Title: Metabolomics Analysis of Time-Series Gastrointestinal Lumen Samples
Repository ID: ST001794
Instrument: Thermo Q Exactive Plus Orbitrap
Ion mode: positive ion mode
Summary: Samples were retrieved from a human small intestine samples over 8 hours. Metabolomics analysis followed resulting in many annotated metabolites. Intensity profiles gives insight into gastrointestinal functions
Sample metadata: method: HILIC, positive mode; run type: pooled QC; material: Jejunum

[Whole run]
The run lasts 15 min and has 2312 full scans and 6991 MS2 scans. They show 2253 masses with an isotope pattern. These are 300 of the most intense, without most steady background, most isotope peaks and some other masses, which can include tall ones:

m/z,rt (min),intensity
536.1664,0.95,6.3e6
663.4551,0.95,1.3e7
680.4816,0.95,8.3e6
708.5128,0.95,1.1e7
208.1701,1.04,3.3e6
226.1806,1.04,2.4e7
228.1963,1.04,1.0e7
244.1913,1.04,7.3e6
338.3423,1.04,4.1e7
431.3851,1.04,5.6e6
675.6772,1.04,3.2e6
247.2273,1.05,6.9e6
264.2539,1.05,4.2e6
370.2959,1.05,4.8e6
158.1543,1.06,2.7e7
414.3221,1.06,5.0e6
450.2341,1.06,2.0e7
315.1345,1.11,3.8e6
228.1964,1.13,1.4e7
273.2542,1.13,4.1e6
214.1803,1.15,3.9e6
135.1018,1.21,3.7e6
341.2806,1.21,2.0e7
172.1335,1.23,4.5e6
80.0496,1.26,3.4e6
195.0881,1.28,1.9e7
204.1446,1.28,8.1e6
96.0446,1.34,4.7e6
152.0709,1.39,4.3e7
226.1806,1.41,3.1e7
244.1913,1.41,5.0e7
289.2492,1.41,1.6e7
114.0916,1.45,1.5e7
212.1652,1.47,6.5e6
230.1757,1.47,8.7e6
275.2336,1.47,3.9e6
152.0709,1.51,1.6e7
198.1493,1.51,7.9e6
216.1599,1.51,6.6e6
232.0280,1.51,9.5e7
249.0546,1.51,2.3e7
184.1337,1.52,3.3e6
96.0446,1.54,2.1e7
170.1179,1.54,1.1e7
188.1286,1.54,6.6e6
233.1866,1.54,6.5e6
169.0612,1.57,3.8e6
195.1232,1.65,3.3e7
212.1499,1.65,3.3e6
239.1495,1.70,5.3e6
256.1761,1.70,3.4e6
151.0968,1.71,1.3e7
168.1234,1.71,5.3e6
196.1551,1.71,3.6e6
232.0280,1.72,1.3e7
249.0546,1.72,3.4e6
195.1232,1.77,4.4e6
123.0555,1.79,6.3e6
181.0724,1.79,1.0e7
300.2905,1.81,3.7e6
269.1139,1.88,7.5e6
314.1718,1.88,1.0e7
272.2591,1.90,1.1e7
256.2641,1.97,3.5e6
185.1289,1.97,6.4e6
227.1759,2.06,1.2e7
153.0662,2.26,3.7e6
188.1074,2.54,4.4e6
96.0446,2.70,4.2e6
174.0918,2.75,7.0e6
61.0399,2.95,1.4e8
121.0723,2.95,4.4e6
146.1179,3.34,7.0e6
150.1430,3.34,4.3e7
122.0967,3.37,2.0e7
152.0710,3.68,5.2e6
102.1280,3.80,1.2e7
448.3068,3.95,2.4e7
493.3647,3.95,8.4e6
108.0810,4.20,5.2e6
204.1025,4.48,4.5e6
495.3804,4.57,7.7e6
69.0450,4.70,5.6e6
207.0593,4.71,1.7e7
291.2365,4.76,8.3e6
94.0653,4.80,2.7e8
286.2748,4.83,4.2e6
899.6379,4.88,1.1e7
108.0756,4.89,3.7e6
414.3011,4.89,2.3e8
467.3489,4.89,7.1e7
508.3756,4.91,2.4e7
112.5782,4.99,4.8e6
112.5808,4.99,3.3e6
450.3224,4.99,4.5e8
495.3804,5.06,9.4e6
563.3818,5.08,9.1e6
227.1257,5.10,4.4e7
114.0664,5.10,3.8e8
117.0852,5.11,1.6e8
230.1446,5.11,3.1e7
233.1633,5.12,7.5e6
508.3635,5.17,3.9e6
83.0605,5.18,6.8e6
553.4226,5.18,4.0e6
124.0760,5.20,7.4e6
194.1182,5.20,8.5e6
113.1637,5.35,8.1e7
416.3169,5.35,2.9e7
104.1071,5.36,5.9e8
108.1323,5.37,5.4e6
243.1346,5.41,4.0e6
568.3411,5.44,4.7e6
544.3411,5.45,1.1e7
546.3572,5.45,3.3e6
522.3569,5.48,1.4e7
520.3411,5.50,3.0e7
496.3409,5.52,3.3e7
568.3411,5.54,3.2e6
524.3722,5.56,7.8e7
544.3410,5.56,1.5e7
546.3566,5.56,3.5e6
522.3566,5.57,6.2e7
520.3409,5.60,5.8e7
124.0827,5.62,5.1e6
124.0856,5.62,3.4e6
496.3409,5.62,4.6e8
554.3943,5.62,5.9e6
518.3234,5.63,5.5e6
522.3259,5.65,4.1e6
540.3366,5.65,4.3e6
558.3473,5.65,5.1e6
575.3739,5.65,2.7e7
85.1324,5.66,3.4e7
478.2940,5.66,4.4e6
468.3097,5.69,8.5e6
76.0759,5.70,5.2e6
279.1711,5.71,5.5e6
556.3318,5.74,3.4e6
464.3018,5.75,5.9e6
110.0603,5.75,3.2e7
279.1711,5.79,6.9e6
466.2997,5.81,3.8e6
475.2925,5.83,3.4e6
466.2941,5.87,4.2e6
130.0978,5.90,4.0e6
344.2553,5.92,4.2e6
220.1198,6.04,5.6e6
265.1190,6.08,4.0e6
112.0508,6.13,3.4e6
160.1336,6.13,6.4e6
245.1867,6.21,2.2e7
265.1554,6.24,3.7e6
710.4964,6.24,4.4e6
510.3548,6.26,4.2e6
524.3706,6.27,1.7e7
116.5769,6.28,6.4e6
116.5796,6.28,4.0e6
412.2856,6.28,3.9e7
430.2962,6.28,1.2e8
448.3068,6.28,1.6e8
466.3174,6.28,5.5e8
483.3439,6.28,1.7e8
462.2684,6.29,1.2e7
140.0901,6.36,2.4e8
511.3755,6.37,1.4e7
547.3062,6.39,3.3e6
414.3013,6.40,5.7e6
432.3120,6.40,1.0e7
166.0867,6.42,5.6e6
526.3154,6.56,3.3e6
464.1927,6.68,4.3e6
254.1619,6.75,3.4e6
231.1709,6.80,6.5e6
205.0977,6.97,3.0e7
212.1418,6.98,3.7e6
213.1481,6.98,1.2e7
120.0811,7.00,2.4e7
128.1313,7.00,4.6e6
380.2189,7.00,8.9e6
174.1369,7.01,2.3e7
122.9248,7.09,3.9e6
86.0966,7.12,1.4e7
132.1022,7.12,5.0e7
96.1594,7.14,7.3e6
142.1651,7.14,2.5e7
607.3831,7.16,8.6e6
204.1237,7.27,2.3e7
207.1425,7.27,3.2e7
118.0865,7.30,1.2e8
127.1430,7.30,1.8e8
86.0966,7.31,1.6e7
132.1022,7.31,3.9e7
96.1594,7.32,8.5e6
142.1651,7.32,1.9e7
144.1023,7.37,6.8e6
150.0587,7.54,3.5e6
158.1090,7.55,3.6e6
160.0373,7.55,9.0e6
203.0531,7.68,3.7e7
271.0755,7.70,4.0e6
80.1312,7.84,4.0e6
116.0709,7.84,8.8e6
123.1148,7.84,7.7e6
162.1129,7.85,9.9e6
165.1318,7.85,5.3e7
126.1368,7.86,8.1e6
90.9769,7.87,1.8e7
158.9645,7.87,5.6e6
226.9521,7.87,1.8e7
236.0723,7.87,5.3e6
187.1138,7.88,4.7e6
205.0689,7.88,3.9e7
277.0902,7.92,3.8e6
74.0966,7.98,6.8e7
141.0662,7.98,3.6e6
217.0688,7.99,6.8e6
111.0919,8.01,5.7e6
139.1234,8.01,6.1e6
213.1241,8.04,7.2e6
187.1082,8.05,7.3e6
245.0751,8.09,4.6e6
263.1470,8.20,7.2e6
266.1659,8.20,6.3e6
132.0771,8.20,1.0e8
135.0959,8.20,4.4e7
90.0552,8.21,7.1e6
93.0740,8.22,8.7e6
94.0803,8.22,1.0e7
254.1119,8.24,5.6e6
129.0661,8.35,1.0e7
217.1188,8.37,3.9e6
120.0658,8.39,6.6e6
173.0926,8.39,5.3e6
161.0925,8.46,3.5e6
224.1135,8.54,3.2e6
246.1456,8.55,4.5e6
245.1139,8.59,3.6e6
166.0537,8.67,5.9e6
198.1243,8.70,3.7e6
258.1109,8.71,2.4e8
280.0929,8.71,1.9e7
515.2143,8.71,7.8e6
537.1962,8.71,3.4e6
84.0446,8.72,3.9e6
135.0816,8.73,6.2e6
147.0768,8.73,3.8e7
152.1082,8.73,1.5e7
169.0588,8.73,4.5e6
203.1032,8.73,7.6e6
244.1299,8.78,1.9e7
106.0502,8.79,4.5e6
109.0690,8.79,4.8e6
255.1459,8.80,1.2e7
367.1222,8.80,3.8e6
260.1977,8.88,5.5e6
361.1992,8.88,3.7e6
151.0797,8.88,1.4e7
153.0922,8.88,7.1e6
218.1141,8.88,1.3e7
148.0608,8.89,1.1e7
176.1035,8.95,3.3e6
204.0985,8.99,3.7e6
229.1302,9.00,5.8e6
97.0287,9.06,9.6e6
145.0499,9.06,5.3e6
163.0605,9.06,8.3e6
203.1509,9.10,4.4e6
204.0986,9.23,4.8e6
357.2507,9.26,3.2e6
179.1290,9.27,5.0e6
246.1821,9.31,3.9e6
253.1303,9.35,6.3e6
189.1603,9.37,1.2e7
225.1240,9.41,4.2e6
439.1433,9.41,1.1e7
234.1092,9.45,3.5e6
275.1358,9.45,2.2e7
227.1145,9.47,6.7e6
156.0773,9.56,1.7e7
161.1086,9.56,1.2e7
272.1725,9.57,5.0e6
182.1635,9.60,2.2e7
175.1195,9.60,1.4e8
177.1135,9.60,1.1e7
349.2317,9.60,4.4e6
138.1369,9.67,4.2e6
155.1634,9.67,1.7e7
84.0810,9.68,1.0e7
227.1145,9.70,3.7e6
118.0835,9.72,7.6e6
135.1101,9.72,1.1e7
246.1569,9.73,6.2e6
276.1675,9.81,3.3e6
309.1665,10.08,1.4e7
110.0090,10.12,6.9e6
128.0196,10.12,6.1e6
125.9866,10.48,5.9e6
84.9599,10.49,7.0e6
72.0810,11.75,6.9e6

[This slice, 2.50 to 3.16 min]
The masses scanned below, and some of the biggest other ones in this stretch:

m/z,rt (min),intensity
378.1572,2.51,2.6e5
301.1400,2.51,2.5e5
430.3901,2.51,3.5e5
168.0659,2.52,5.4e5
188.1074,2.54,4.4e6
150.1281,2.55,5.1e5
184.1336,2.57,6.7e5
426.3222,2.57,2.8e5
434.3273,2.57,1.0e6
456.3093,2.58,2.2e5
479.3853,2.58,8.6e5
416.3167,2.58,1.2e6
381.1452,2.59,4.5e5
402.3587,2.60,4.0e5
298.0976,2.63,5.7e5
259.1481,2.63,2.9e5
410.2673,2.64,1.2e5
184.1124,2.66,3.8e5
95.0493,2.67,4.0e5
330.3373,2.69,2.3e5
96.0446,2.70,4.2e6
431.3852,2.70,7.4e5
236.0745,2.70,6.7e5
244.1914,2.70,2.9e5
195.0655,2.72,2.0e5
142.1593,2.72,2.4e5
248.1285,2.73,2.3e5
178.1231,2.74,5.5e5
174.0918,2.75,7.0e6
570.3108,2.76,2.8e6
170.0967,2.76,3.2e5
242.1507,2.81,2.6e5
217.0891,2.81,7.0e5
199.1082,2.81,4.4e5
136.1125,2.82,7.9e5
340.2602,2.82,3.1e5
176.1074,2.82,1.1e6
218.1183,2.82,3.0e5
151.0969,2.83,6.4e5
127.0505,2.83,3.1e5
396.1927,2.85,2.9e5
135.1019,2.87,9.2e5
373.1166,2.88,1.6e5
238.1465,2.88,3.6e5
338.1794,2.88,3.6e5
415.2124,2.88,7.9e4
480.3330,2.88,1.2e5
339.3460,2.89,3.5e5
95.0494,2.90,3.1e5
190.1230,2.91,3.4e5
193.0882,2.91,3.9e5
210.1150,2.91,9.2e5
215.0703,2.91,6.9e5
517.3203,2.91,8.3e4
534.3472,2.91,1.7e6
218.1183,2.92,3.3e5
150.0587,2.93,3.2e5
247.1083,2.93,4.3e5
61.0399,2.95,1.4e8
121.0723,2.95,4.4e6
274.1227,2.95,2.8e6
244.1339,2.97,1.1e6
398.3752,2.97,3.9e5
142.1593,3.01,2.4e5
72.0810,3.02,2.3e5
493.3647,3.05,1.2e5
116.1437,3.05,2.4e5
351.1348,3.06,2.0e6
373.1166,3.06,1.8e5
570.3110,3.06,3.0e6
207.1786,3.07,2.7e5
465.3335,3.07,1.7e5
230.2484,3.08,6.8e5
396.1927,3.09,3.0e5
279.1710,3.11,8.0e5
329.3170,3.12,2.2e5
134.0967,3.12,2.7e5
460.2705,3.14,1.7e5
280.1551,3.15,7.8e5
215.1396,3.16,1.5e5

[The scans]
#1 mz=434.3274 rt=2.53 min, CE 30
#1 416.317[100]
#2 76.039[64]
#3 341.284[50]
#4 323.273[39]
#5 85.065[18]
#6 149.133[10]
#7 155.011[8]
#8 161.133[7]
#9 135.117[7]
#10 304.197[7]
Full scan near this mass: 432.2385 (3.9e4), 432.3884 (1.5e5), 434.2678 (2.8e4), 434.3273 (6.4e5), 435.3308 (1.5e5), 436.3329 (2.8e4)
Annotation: Likely Glycolithocholic acid, CC(CCC(=O)NCC(=O)O)C1CCC2C3CCC4CC(O)CCC4(C)C3CCC12C (C26H43NO4, [M+H]+). Class: Steroids and steroid derivatives.
Peaks: 416.317 C26H42NO3+ loss of H2O; 341.284 C24H37O+ loss of C2H7NO3; 323.273 C24H35+; 161.133 C12H17+; 149.133 C11H17+; 135.117 C10H15+; 85.065 C5H9O+; 76.039 C2H6NO2+
Possible structures for C26H43NO4 [M+H]+ (probability): 0.83 Glycolithocholic acid, CC(CCC(=O)NCC(=O)O)C1CCC2C3CCC4CC(O)CCC4(C)C3CCC12C; 0.17 other

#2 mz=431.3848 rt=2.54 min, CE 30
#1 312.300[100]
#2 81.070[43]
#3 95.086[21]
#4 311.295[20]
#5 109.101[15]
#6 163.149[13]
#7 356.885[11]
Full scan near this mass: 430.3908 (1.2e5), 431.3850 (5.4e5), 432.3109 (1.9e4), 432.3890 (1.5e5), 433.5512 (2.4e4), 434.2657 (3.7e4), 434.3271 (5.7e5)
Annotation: Low-mass fragments fit 163.149 C12H19+, 109.101 C8H13+, 95.086 C7H11+, 81.070 C6H9+.

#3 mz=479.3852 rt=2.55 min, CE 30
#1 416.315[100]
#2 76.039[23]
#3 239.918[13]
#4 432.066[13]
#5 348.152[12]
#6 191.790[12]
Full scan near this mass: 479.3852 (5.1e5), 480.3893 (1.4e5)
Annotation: Best ion formula, uncertain: C28H51N2O4+.

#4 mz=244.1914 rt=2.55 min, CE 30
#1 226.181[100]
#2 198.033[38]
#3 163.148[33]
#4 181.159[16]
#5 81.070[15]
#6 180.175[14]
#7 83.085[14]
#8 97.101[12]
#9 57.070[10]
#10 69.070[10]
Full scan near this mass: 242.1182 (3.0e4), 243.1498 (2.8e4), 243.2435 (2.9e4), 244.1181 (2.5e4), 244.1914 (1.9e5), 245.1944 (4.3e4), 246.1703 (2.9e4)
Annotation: C13H26NO3+; most likely C13H25NO3 as [M+H]+. No structure assigned.
Peaks: 226.181 C13H24NO2+ loss of H2O; 181.159 C12H21O+ loss of CH5NO2; 180.175 C12H22N+ loss of CH2O2 + H2O; 163.148 C12H19+; 97.101 C7H13+; 83.085 C6H11+; 81.070 C6H9+; 69.070 C5H9+; 57.070 C4H9+
Possible structures for C13H25NO3 [M+H]+ (probability): 0.22 N-Undecanoylglycine, CCCCCCCCCCC(=O)NCC(=O)O; 0.05 4-amino-5-oxotridecanoic acid, CCCCCCCCC(=O)C(N)CCC(=O)O; 0.04 13-amino-13-oxotridecanoic acid, NC(=O)CCCCCCCCCCCC(=O)O (in silico); 0.69 other

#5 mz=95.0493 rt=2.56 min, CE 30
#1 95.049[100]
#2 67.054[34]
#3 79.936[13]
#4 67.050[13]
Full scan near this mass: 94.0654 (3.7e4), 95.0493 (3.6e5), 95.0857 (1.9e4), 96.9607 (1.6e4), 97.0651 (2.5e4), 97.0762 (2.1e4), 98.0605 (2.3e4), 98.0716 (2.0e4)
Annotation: Best ion formula, uncertain: C6H7O+. May be an in-source fragment.
Peaks: 95.049 C6H7O+ precursor; 67.054 C5H7+ loss of CO

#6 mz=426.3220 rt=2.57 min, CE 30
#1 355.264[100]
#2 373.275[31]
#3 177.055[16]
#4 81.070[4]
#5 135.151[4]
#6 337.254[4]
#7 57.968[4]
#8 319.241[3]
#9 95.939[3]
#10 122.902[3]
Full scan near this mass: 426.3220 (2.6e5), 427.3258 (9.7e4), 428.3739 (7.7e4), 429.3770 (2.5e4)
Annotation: [M+NH4]+ of C24H40O5; best candidate, uncertain: cholic acid, CC(CCC(=O)O)C1CCC2C3C(O)CC4CC(O)CCC4(C)C3CC(O)C12C.
Peaks: 373.275 C24H37O3+ loss of 2 H2O + NH3; 355.264 C24H35O2+; 177.055 C10H9O3+
Possible structures for C24H40O5 [M+NH4]+ (probability): 0.63 cholic acid, CC(CCC(=O)O)C1CCC2C3C(O)CC4CC(O)CCC4(C)C3CC(O)C12C; 0.04 avicholic acid, CC(CCC(=O)O)C1C(O)CC2C3C(O)CC4CC(O)CCC4(C)C3CCC21C; 0.33 other

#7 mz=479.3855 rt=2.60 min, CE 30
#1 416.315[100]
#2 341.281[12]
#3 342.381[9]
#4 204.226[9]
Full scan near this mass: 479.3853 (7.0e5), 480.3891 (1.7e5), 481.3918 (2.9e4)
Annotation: Best ion formula, uncertain: C28H51N2O4+.

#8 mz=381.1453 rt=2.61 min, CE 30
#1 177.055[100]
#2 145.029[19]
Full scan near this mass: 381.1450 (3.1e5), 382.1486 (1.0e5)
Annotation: [M+H]+ of C21H20N2O5; best candidate, uncertain: COc1cc(C=CC(=O)NC(Cc2c[nH]c3ccccc23)C(=O)O)ccc1O.
Peaks: 177.055 C10H9O3+; 145.029 C9H5O2+
Possible structures for C21H20N2O5 [M+H]+ (probability): 0.50 COc1cc(C=CC(=O)NC(Cc2c[nH]c3ccccc23)C(=O)O)ccc1O; 0.04 COc1cc(C=CC(=O)OC(=O)C(N)Cc2c[nH]c3ccccc23)ccc1O (in silico); 0.46 other

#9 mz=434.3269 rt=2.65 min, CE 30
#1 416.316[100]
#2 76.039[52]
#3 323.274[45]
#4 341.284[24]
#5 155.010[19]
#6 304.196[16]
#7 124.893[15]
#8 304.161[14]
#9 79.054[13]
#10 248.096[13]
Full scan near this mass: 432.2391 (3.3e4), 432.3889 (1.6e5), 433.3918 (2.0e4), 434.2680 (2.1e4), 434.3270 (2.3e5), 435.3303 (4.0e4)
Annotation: [M+H]+ of C26H43NO4; probably Glycolithocholic acid, CC(CCC(=O)NCC(=O)O)C1CCC2C3CCC4CC(O)CCC4(C)C3CCC12C or a near isomer.
Peaks: 416.316 C26H42NO3+ loss of H2O; 323.274 C24H35+; 79.054 C6H7+; 76.039 C2H6NO2+
Possible structures for C26H43NO4 [M+H]+ (probability): 0.25 Glycolithocholic acid, CC(CCC(=O)NCC(=O)O)C1CCC2C3CCC4CC(O)CCC4(C)C3CCC12C; 0.75 other

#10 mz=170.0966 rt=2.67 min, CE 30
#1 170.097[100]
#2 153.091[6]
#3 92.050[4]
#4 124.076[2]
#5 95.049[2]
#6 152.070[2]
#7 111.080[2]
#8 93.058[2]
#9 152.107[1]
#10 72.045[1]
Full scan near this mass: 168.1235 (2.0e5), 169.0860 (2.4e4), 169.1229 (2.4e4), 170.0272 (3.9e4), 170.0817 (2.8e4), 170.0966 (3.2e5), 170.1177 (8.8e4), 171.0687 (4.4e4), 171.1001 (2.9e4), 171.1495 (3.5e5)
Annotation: Ion formula C12H12N+; adduct and structure open.

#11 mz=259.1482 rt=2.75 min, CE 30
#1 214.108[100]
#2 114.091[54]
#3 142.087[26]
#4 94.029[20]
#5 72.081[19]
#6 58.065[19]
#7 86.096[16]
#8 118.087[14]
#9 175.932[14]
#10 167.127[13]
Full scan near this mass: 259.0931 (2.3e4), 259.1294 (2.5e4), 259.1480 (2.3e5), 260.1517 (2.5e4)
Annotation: Low-mass fragments fit 142.087 C7H12NO2+, 118.087 C5H12NO2+, 114.091 C6H12NO+, 72.081 C4H10N+, 58.065 C3H8N+.

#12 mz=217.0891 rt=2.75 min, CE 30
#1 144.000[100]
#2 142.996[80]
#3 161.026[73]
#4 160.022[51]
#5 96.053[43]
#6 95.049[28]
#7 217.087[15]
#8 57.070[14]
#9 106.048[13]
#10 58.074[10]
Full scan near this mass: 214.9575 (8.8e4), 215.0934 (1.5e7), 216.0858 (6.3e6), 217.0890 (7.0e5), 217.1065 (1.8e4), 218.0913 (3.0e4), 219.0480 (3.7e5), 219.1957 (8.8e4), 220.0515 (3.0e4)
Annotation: Likely magnesium adduct ion: MgC4H16N3O4Na+.

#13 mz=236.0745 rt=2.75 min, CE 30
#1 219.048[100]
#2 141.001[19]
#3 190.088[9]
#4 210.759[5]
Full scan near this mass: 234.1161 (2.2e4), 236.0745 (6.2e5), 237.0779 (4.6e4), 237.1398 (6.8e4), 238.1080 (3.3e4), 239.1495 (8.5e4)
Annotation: Best ion formula, uncertain: C12H14NO2S+.
Peaks: 219.048 C12H11O2S+ loss of NH3; 190.088 C11H12NO2+ loss of CH2S; 141.001 C6H5O2S+ loss of C6H9N

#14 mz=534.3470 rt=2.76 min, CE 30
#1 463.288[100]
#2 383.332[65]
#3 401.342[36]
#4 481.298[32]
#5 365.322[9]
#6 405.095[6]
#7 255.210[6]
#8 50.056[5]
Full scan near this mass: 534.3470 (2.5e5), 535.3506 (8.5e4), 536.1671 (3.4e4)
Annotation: C27H52NO7S+; most likely C27H48O7S as [M+NH4]+. No structure assigned.

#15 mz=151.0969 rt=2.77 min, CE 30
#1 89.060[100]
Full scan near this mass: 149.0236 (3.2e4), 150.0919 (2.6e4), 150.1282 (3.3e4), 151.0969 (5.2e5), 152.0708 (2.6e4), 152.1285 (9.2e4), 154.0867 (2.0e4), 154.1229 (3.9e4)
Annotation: C6H15O4+; most likely C6H14O4 as [M+H]+. No structure assigned.
Peaks: 89.060 C4H9O2+ loss of C2H6O2
Possible structures for C6H14O4 [M+H]+ (probability): 0.41 Triethylene glycol, OCCOCCOCCO; 0.59 other

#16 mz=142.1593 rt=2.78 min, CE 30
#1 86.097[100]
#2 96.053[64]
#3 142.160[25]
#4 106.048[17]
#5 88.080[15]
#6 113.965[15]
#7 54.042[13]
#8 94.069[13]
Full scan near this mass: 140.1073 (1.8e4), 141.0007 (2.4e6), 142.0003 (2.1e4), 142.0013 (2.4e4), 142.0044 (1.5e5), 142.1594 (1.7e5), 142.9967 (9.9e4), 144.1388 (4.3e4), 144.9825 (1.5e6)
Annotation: Ion formula C9H20N+; adduct and structure open. Some main peaks are unassigned, so the spectrum may be mixed. The spectrum may be mixed.

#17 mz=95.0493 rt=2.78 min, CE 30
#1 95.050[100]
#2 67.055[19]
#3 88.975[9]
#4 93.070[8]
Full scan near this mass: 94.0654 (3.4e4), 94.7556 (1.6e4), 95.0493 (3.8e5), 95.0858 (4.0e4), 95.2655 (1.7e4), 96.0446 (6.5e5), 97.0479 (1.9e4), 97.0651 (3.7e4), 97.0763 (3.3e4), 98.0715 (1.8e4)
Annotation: Best ion formula, uncertain: C6H7O+.
Peaks: 95.050 C6H7O+ precursor; 67.055 C5H7+ loss of CO

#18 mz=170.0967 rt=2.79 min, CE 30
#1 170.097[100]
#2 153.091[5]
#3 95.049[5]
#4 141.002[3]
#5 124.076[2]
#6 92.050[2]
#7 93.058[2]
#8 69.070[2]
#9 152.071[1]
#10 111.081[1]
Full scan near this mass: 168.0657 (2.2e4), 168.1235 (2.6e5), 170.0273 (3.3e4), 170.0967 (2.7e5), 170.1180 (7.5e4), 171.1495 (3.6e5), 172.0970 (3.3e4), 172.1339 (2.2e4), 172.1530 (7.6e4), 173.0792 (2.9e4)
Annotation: Ion formula C12H12N+; adduct and structure open. May be an in-source fragment.

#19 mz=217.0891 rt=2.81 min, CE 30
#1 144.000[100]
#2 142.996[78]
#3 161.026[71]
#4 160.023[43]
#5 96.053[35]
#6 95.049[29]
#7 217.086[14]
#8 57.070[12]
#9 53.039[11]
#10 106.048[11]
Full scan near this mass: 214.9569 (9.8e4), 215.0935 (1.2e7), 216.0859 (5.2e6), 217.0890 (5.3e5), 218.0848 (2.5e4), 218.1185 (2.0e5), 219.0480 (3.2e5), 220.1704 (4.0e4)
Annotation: Likely magnesium adduct ion: MgC4H16N3O4Na+.

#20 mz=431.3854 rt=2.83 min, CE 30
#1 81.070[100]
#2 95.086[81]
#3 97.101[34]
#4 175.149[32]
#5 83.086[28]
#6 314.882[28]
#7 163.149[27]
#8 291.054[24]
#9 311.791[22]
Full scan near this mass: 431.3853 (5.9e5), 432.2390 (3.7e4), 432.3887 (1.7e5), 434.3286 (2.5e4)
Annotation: Low-mass fragments fit 95.086 C7H11+, 83.086 C6H11+, 81.070 C6H9+.

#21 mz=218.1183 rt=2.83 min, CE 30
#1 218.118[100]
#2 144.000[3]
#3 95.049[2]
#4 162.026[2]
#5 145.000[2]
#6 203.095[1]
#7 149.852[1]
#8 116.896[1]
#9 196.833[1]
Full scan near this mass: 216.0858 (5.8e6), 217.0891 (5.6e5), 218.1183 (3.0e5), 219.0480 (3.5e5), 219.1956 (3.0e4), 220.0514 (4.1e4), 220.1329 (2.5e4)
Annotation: Ion formula C13H16NO2+; adduct and structure open. This scan alone may not settle the call.

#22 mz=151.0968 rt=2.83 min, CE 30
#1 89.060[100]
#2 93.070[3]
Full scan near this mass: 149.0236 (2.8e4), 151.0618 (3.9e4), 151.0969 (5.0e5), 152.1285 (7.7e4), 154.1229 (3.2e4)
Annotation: Likely Triethylene glycol, OCCOCCOCCO (C6H14O4, [M+H]+). Class: Organooxygen compounds.
Peaks: 89.060 C4H9O2+ (*CCOCCO)
Possible structures for C6H14O4 [M+H]+ (probability): 0.76 Triethylene glycol, OCCOCCOCCO; 0.24 other

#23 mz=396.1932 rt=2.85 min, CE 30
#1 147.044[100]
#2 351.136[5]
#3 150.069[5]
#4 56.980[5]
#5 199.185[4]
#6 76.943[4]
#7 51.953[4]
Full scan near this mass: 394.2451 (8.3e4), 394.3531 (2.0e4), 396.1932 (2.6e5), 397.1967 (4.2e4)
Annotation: Ion formula C22H26N3O4+; adduct and structure open. This scan alone may not settle the call.
Peaks: 147.044 C9H7O2+

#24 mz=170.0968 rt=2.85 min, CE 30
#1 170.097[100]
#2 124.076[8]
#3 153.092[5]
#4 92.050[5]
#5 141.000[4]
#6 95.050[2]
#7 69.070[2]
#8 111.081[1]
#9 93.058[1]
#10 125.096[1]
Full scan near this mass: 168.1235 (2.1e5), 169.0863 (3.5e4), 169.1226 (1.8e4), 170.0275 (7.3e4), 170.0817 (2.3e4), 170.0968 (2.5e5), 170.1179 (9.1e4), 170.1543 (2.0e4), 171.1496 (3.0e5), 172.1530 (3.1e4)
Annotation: Ion formula C12H12N+; adduct and structure open.

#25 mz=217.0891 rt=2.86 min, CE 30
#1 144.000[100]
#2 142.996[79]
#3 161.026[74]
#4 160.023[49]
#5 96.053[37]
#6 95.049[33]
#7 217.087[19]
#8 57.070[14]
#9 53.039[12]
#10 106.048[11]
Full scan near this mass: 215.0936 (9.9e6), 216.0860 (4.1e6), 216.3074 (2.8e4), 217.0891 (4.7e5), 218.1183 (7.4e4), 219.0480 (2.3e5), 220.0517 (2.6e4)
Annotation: Likely magnesium adduct ion: MgC4H16N3O4Na+.

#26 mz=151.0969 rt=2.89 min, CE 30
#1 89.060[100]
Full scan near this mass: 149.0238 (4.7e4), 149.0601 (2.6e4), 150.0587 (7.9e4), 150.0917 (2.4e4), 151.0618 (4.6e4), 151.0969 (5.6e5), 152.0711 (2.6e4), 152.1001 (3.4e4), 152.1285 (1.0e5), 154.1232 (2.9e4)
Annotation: C6H15O4+; most likely C6H14O4 as [M+H]+. No structure assigned.
Peaks: 89.060 C4H9O2+ loss of C2H6O2
Possible structures for C6H14O4 [M+H]+ (probability): 0.41 Triethylene glycol, OCCOCCOCCO; 0.59 other

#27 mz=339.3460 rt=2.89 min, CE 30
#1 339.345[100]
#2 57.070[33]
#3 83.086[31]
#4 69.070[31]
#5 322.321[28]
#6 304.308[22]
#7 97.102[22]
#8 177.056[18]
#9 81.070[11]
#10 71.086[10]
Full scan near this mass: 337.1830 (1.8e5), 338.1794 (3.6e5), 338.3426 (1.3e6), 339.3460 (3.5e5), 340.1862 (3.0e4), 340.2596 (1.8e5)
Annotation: Mass differences fit H2O + NH3 to 304.308. Low-mass fragments fit 97.102 C7H13+, 83.086 C6H11+, 81.070 C6H9+, 71.086 C5H11+, 69.070 C5H9+, 57.070 C4H9+.

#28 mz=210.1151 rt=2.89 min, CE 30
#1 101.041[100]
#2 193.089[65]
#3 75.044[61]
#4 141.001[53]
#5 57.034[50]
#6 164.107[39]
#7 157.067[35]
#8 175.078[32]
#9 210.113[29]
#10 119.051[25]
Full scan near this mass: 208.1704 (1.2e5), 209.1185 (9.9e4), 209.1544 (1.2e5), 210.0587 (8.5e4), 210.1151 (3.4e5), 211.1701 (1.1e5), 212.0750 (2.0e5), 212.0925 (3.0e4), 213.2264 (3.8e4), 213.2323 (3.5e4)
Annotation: Best ion formula, uncertain: C11H16NO3+.

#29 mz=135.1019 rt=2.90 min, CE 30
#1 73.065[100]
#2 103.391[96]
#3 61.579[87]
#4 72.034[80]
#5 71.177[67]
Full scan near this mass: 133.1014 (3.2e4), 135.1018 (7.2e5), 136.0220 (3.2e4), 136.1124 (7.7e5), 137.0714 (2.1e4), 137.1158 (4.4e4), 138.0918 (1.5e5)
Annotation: Ion formula C6H15O3+; adduct and structure open. This scan alone may not settle the call. Some main peaks are unassigned, so the spectrum may be mixed.

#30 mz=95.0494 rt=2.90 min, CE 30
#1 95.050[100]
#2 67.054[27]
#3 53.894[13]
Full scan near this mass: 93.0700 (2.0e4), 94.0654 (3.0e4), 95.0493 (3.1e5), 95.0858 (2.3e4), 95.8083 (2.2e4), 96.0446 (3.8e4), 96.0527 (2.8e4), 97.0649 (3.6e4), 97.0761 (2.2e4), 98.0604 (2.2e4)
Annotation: Ion formula C6H7O+; adduct and structure open. This scan alone may not settle the call.
Peaks: 95.050 C6H7O+ precursor; 67.054 C5H7+ loss of CO

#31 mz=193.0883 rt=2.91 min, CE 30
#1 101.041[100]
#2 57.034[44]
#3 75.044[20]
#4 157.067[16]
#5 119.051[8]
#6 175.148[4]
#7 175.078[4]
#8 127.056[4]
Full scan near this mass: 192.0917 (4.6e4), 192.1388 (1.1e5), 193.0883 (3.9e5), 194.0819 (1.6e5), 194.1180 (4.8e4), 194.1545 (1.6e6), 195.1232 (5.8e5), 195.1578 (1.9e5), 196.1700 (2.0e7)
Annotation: Comes out with scan 28, and together they fit one molecule, C11H12O3, as [M+NH4]+ there and [M+H]+ here. From this scan alone: Mass differences fit 2 H2O to 157.067. Low-mass fragments fit 75.044 C3H7O2+, 57.034 C3H5O+.

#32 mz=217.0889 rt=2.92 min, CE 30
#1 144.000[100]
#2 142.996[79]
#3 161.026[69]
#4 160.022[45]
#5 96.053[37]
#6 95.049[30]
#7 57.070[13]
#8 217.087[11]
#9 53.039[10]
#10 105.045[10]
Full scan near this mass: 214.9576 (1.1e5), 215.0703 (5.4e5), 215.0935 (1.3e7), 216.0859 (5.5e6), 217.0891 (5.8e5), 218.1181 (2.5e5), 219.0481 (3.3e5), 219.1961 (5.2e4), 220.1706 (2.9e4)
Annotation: Likely magnesium adduct ion: MgC4H16N3O4Na+.

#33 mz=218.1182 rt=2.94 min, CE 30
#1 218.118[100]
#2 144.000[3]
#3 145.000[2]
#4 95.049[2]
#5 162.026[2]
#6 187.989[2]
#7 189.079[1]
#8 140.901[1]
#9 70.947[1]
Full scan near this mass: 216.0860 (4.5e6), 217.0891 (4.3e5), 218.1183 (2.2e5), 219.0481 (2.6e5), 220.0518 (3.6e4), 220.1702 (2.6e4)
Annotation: Ion formula C13H16NO2+; adduct and structure open. This scan alone may not settle the call.

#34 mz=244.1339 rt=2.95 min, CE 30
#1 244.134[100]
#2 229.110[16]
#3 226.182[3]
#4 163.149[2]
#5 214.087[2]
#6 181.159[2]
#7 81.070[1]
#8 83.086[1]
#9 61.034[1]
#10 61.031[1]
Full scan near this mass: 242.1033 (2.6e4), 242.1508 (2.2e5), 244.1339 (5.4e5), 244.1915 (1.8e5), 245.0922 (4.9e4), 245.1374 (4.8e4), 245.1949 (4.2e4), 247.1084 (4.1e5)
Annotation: C15H18NO2+; most likely C15H17NO2 as [M+H]+. No structure assigned.
Peaks: 244.134 C15H18NO2+ precursor; 229.110 C14H15NO2+•; 214.087 C13H12NO2+ loss of C2H6; 83.086 C6H11+; 81.070 C6H9+
Possible structures for C15H17NO2 [M+H]+ (probability): 0.17 4-methoxy-N-(4-methoxyphenyl)-N-methylaniline, COc1ccc(N(C)c2ccc(OC)cc2)cc1; 0.05 5,8-dimethoxy-1,2,3,4-tetrahydroacridine, COc1ccc(OC)c2nc3c(cc12)CCCC3; 0.78 other

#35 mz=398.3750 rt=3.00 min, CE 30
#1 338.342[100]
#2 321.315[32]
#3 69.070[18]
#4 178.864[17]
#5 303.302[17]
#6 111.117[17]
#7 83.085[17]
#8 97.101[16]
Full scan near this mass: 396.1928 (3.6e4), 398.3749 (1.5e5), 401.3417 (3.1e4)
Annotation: Best ion formula, uncertain: C23H48N3O2+.
Peaks: 338.342 C22H44NO+ loss of CH4N2O; 321.315 C22H41O+ loss of CH7N3O; 303.302 C17H39N2O2+ loss of C6H9N; 111.117 C8H15+; 97.101 C7H13+; 83.085 C6H11+; 69.070 C5H9+

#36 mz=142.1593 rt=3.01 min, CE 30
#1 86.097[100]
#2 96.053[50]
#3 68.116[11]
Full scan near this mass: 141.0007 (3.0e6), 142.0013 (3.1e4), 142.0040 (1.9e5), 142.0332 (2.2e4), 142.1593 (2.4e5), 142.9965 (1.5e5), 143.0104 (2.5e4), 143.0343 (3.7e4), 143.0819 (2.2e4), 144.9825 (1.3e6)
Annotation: Ion formula C9H20N+; adduct and structure open. The spectrum may be mixed.
Peaks: 86.097 C5H12N+ loss of C4H8

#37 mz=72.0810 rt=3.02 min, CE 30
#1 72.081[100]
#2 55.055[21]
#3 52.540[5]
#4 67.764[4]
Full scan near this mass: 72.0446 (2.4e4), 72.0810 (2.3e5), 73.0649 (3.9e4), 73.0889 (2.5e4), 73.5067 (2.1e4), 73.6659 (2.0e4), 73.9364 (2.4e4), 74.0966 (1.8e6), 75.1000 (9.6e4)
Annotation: Ion formula C4H10N+; adduct and structure open. This scan alone may not settle the call.
Peaks: 72.081 C4H10N+ precursor; 55.055 C4H7+ loss of NH3

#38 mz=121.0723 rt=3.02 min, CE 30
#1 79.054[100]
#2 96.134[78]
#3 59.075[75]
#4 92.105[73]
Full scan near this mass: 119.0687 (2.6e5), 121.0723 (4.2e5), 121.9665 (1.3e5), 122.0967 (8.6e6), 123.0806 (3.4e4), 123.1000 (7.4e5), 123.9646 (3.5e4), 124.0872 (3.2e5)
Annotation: Ion formula C2H9N4O2+; adduct and structure open. This scan alone may not settle the call.

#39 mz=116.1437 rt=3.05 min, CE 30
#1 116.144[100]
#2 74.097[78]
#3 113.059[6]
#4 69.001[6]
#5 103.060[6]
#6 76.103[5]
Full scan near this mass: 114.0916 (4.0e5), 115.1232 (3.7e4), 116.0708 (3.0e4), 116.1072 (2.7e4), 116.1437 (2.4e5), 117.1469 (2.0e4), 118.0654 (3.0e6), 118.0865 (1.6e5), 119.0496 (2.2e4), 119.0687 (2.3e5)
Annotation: C7H18N+; most likely C7H17N as [M+H]+. No structure assigned.
Peaks: 116.144 C7H18N+ precursor; 74.097 C4H12N+ loss of C3H6
Possible structures for C7H17N [M+H]+ (probability): 0.25 CCCN(CC)CC; 0.06 Heptylamine, CCCCCCCN; 0.04 N-methyl-N-propan-2-ylpropan-2-amine, CC(C)N(C)C(C)C; 0.65 other

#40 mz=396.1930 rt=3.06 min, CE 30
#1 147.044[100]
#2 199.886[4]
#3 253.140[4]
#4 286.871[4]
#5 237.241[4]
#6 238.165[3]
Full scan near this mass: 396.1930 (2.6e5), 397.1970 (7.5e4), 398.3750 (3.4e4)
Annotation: Best ion formula, uncertain: C22H26N3O4+.
Peaks: 147.044 C9H7O2+

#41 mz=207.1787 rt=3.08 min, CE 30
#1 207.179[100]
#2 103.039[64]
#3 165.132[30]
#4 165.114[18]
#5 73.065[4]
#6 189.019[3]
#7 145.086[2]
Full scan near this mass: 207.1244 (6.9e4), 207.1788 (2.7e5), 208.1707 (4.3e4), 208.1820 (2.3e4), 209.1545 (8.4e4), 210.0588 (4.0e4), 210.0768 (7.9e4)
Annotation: Mass differences fit C3H6 to 165.132.

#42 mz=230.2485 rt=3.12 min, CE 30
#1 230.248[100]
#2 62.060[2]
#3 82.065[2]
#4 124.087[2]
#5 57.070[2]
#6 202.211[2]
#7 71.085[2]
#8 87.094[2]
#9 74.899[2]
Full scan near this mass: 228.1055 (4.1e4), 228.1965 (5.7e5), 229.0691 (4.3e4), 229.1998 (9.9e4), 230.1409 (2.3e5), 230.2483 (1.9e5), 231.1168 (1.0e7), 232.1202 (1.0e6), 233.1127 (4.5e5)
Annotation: Ion formula C14H32NO+; adduct and structure open. The spectrum may be mixed.

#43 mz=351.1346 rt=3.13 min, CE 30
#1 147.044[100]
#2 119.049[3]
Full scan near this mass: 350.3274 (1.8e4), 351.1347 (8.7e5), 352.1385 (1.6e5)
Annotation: C20H19N2O4+; most likely C20H18N2O4 as [M+H]+. No structure assigned.
Peaks: 147.044 C9H7O2+
Possible structures for C20H18N2O4 [M+H]+ (probability): 0.38 O=C(C=Cc1ccc(O)cc1)NC(Cc1c[nH]c2ccccc12)C(=O)O; 0.62 other

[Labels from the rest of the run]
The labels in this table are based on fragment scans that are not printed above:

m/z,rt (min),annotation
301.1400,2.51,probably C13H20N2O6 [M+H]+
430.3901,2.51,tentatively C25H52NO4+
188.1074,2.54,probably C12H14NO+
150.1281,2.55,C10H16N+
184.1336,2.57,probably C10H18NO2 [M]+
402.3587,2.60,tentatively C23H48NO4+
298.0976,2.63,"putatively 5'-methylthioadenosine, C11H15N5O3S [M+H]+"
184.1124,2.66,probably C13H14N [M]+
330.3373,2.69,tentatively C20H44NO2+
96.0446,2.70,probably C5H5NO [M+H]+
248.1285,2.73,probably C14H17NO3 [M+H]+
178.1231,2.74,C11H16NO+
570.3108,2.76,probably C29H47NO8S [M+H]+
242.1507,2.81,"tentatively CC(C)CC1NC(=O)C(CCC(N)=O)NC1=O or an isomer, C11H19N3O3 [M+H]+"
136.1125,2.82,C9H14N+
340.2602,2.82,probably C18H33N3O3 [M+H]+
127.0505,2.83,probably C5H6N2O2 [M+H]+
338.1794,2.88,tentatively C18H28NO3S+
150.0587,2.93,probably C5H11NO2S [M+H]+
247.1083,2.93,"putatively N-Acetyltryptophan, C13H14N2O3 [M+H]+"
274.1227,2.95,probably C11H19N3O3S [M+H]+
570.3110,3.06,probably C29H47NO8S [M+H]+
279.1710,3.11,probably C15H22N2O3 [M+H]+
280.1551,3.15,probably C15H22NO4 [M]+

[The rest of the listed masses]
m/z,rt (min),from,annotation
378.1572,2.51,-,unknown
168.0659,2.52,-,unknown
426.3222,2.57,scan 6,"tentatively cholic acid, C24H40O5 [M+NH4]+"
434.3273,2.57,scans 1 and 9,"likely Glycolithocholic acid, C26H43NO4 [M+H]+"
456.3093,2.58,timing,probably [M+Na]+ of the molecule that gives 434.3273 (likely Glycolithocholic acid)
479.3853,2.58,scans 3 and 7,tentatively C28H51N2O4+
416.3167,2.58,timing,probably [M+H-H2O]+ of the molecule that gives 434.3273 (likely Glycolithocholic acid)
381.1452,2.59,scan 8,"tentatively COc1cc(C=CC(=O)NC(Cc2c[nH]c3ccccc23)C(=O)O)ccc1O, C21H20N2O5 [M+H]+"
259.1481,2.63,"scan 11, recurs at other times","unknown (perhaps background, or a peak's tail)"
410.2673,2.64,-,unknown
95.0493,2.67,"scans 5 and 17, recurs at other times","tentatively C6H7O+ (perhaps background, or a peak's tail)"
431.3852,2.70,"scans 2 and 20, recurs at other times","unknown (perhaps background, or a peak's tail)"
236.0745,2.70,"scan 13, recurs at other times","tentatively C12H14NO2S+ (perhaps background, or a peak's tail)"
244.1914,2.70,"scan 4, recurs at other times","probably C13H25NO3 [M+H]+ (perhaps background, or a peak's tail)"
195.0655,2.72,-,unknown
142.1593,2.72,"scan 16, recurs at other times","probably C9H20N+ (the spectrum may be mixed) (perhaps background, or a peak's tail)"
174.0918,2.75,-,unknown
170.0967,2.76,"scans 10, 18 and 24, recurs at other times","probably C12H12N+ (perhaps background, or a peak's tail)"
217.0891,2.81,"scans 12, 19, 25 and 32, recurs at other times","probably a magnesium adduct ion (perhaps background, or a peak's tail)"
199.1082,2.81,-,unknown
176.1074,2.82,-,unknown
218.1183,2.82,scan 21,probably C13H16NO2+
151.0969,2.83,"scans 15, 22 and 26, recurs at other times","likely Triethylene glycol, C6H14O4 [M+H]+, usually a lab contaminant (perhaps background, or a peak's tail)"
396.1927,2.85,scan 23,probably C22H26N3O4+
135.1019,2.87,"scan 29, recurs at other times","probably C6H15O3+ (the spectrum may be mixed) (perhaps background, or a peak's tail)"
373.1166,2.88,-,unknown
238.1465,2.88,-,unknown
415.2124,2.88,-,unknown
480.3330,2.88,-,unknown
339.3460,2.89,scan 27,unknown
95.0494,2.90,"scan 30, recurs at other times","probably C6H7O+ (perhaps background, or a peak's tail)"
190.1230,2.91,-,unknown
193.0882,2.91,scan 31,unknown
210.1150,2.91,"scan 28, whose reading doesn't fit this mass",unknown
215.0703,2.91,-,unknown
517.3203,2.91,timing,probably [M+H]+ of the molecule that gives 534.3472 (C27H48O7S)
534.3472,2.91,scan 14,probably C27H48O7S [M+NH4]+
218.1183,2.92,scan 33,probably C13H16NO2+
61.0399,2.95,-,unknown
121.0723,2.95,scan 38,probably C2H9N4O2+
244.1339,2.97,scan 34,probably C15H17NO2 [M+H]+
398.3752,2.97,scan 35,tentatively C23H48N3O2+
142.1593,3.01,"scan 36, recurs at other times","C9H20N+ (the spectrum may be mixed) (perhaps background, or a peak's tail)"
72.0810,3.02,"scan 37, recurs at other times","probably C4H10N+ (perhaps background, or a peak's tail)"
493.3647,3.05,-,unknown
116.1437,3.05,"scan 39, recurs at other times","probably C7H17N [M+H]+ (perhaps background, or a peak's tail)"
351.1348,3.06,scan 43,probably C20H18N2O4 [M+H]+
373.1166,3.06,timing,probably [M+Na]+ of the molecule that gives 351.1348 (C20H18N2O4)
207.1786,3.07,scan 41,unknown
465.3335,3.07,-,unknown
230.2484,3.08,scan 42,probably C14H32NO+ (the spectrum may be mixed)
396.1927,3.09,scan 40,tentatively C22H26N3O4+
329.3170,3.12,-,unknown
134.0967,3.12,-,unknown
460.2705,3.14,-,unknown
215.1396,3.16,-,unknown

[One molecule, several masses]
- At 2.57 min, 3 masses probably come from one molecule, likely Glycolithocholic acid (C26H43NO4): 434.3273 [M+H]+, 456.3093 [M+Na]+ and 416.3167 [M+H-H2O]+.
- At 2.91 min, 2 masses probably come from one molecule, C27H48O7S: 534.3472 [M+NH4]+ and 517.3203 [M+H]+.
- At 3.06 min, 2 masses probably come from one molecule, C20H18N2O4: 351.1348 [M+H]+ and 373.1166 [M+Na]+.